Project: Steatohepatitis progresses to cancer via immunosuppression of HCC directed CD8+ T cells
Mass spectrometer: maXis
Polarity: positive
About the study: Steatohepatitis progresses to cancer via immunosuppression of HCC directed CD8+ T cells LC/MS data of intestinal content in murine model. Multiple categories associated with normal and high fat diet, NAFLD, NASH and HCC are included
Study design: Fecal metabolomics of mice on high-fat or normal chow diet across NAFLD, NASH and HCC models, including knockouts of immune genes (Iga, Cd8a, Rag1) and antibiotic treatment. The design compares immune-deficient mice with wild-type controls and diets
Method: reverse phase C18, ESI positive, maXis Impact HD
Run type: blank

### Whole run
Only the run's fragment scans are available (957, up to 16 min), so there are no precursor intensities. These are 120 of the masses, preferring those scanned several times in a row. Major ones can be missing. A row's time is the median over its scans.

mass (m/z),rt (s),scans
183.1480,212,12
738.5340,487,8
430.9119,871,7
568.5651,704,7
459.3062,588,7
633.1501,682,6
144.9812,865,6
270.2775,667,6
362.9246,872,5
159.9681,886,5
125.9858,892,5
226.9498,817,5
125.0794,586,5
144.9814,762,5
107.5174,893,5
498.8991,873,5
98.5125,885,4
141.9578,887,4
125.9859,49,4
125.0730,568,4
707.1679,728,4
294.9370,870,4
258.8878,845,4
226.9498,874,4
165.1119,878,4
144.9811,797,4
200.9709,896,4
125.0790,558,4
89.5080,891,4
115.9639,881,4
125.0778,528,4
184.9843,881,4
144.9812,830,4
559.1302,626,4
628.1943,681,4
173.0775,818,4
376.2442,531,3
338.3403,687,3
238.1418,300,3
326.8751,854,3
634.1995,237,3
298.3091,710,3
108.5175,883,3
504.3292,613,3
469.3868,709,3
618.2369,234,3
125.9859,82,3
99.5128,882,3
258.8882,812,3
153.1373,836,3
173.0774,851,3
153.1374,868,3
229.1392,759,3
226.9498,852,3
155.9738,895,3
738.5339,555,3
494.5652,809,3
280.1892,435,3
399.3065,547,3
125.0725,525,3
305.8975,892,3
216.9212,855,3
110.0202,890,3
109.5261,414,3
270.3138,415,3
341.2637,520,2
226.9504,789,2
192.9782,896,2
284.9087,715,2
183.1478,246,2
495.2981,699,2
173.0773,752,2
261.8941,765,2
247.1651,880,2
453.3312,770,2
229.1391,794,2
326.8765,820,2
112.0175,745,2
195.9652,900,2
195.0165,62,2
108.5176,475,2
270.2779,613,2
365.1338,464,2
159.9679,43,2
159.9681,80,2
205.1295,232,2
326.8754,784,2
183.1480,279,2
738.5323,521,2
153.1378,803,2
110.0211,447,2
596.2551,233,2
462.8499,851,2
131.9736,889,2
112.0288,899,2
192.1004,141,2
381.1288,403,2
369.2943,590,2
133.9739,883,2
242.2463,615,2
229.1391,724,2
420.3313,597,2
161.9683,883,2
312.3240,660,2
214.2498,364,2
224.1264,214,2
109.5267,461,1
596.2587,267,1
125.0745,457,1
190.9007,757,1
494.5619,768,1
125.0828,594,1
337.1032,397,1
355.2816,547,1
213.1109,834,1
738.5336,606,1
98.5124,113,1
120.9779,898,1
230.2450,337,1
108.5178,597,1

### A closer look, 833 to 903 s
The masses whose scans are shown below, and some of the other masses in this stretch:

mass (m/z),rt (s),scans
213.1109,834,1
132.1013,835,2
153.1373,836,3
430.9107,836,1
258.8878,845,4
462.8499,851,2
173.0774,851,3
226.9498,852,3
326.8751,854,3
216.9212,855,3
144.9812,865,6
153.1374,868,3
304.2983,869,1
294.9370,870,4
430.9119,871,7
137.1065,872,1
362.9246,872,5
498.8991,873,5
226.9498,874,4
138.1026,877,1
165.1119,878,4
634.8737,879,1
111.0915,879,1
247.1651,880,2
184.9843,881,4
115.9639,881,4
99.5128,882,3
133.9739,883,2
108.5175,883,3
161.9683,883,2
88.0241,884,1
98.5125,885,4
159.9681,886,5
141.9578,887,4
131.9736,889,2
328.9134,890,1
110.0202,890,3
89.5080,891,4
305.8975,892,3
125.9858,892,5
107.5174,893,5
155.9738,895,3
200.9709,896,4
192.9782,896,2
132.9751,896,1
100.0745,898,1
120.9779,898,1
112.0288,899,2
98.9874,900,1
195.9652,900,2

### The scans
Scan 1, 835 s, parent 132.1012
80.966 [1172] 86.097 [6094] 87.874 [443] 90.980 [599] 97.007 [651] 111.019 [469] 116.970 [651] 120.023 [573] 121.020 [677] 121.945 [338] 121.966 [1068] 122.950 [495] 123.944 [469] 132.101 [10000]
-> Ion C6H14NO2+, likely [M+H]+ of C6H13NO2; structure open. Estimated probability 0.87. Class: Carboxylic acids and derivatives.
Fragment ions:
86.097 C5H12N+ (loss of CH2O2)
132.101 C6H14NO2+ (precursor)
Ranked candidates for C6H13NO2 [M+H]+:
34% Leucine, CC(C)CC(N)C(=O)O
4% Isoleucine, CCC(C)C(N)C(=O)O
62% none of these

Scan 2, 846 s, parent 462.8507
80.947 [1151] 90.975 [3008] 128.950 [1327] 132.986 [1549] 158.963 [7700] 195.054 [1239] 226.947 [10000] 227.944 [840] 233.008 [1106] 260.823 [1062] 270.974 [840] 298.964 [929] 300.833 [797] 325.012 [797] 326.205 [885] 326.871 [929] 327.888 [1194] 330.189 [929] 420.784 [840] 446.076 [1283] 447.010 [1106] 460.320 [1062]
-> Reads as inorganic or metal-containing ion. A better scan would help confirm this. Estimated probability 0.64.

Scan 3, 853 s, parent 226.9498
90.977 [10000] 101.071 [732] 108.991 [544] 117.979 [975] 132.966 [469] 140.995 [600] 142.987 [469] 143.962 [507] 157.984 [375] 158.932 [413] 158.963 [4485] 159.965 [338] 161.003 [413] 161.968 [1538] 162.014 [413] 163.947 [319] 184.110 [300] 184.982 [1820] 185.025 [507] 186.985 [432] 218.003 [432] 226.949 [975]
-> Reads as salt cluster ion. Estimated probability 0.80.

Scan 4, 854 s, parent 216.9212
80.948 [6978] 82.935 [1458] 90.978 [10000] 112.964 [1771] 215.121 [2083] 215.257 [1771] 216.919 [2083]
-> Reads as salt cluster ion (C2H2O4ClNa4+). A better scan would help confirm this. Estimated probability 0.95.

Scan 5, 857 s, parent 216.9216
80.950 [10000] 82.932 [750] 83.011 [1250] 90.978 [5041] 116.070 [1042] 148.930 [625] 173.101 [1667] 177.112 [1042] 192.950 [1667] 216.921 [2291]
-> Reads as salt cluster ion (C2H2O4ClNa4+). A better scan would help confirm this. Estimated probability 0.95.

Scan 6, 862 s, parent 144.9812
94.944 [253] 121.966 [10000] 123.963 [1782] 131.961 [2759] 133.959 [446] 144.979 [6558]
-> Reads as inorganic or metal-containing ion. A better scan would help confirm this. Estimated probability 0.77.

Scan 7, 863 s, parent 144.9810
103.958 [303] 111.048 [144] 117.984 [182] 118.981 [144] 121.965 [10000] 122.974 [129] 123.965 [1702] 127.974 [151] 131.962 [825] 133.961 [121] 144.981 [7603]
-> Reads as inorganic or metal-containing ion. Estimated probability 0.80.

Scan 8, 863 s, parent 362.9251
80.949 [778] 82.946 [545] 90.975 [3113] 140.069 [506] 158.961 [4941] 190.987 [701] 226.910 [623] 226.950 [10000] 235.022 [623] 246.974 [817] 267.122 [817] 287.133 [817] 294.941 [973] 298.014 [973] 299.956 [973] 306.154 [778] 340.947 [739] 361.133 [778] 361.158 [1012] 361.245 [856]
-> Reads as salt cluster ion. Estimated probability 0.80.

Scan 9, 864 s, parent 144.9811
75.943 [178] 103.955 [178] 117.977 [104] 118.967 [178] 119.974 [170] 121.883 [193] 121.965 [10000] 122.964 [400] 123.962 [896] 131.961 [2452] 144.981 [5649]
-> Reads as inorganic or metal-containing ion. Estimated probability 0.80.

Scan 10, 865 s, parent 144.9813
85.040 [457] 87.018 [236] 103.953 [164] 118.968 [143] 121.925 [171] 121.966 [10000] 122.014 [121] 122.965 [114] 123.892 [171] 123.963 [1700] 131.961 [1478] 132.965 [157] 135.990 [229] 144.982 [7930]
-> Reads as inorganic or metal-containing ion. Estimated probability 0.80.

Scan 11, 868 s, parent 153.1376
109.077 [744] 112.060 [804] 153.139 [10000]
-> Tentative composition C9H17N2+. A better scan would help confirm this.

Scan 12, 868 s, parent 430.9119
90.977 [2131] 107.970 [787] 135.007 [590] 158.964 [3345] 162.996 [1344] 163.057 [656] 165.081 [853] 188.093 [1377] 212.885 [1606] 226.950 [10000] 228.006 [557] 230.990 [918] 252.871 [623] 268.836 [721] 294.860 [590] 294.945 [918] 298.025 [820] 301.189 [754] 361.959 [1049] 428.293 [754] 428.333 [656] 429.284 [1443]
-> Reads as salt cluster ion. A better scan would help confirm this. Estimated probability 0.75.

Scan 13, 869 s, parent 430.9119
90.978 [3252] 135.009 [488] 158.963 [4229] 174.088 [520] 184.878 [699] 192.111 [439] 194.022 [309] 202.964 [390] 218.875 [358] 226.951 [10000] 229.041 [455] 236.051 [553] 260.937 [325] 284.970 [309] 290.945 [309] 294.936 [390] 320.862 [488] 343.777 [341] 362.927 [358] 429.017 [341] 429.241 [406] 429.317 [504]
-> Reads as salt cluster ion. Estimated probability 0.80.

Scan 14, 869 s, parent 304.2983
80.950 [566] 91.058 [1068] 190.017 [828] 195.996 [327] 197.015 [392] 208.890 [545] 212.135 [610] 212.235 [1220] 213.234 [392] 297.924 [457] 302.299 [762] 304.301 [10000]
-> Ion formula C21H38N+; adduct and structure open.

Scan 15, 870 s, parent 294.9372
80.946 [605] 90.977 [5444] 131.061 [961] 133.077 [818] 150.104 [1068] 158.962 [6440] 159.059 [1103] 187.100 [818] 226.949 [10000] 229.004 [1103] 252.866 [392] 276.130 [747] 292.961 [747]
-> Reads as salt cluster ion. Estimated probability 0.97.

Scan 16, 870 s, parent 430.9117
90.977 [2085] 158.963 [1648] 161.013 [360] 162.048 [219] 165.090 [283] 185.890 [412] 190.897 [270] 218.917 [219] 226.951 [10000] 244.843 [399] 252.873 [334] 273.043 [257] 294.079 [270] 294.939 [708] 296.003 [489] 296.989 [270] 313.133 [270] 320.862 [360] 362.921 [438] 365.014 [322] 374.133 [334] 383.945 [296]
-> Reads as salt cluster ion. Estimated probability 0.80.

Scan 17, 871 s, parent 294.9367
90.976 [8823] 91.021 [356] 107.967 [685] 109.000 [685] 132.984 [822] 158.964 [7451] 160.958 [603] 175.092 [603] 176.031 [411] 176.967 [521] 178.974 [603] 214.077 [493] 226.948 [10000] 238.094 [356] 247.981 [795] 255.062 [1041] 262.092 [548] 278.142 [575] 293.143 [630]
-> Reads as salt cluster ion. Estimated probability 0.80.

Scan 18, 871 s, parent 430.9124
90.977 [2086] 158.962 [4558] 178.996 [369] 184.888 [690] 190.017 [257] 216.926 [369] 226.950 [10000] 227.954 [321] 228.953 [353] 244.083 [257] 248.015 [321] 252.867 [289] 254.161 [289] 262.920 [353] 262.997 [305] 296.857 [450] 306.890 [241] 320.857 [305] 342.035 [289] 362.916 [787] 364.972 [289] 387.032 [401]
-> Reads as salt cluster ion. Estimated probability 0.80.

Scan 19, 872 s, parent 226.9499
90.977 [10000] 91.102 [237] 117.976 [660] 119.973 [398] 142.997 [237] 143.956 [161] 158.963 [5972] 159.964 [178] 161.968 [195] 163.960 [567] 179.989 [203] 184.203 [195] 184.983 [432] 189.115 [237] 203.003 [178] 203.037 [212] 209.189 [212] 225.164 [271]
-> Reads as salt cluster ion. A better scan would help confirm this. Estimated probability 0.95.

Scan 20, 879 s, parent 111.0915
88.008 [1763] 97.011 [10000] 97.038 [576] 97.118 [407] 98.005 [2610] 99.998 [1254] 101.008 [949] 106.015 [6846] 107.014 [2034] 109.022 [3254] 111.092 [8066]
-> Tentative composition C6H11N2+. A better scan would help confirm this. Some main peaks are unassigned, so the spectrum may be mixed.

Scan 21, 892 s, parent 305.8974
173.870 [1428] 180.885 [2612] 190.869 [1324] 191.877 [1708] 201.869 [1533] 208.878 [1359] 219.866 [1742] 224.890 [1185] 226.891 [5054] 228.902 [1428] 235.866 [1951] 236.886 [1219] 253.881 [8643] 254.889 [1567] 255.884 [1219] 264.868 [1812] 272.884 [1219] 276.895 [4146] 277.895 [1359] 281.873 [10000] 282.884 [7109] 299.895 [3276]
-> Reads as inorganic or metal-containing ion. A better scan would help confirm this. Estimated probability 0.66.

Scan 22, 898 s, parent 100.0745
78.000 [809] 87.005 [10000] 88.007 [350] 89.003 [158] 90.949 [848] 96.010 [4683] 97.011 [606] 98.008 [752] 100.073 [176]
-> Tentative composition C5H10NO+. A better scan would help confirm this. Some main peaks are unassigned, so the spectrum may be mixed.

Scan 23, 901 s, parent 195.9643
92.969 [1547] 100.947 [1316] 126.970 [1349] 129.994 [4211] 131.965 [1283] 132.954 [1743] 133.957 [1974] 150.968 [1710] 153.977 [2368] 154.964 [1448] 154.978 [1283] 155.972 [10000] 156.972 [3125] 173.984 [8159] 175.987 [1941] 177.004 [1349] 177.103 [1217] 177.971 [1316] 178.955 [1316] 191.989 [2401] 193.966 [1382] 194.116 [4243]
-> Reads as inorganic or metal-containing ion. A better scan would help confirm this. Estimated probability 0.77.

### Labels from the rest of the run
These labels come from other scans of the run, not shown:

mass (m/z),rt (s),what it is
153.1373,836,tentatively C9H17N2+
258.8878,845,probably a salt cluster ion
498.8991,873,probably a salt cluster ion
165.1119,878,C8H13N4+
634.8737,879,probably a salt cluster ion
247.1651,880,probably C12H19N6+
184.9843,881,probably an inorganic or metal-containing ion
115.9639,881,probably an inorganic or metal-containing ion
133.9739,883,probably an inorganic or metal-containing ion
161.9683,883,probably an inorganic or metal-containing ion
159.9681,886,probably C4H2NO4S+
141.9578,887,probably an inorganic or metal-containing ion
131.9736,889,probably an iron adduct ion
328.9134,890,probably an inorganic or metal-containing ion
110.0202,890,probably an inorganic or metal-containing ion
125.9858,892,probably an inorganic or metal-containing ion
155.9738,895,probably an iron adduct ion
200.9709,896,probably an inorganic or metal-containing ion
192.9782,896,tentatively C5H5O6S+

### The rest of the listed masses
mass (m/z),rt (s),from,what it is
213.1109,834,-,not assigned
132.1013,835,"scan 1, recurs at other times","probably C6H13NO2 [M+H]+ (perhaps background, or a peak's tail)"
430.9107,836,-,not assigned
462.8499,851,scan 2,probably an inorganic or metal-containing ion
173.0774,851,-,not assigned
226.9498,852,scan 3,probably a salt cluster ion
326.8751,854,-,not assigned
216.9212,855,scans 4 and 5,probably a salt cluster ion
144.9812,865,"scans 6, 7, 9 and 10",probably an inorganic or metal-containing ion
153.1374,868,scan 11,tentatively C9H17N2+
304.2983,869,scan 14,probably C21H38N+
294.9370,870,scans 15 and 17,probably a salt cluster ion
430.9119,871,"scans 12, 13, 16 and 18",probably a salt cluster ion
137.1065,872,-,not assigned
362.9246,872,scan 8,probably a salt cluster ion
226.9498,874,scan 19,probably a salt cluster ion
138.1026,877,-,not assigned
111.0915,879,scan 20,tentatively C6H11N2+ (the spectrum may be mixed)
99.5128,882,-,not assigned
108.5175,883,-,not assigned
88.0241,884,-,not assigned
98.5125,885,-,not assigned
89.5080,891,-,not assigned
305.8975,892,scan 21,probably an inorganic or metal-containing ion
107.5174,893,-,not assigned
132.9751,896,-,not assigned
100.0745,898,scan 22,tentatively C5H10NO+ (the spectrum may be mixed)
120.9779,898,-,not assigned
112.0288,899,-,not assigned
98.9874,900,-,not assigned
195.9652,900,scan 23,probably an inorganic or metal-containing ion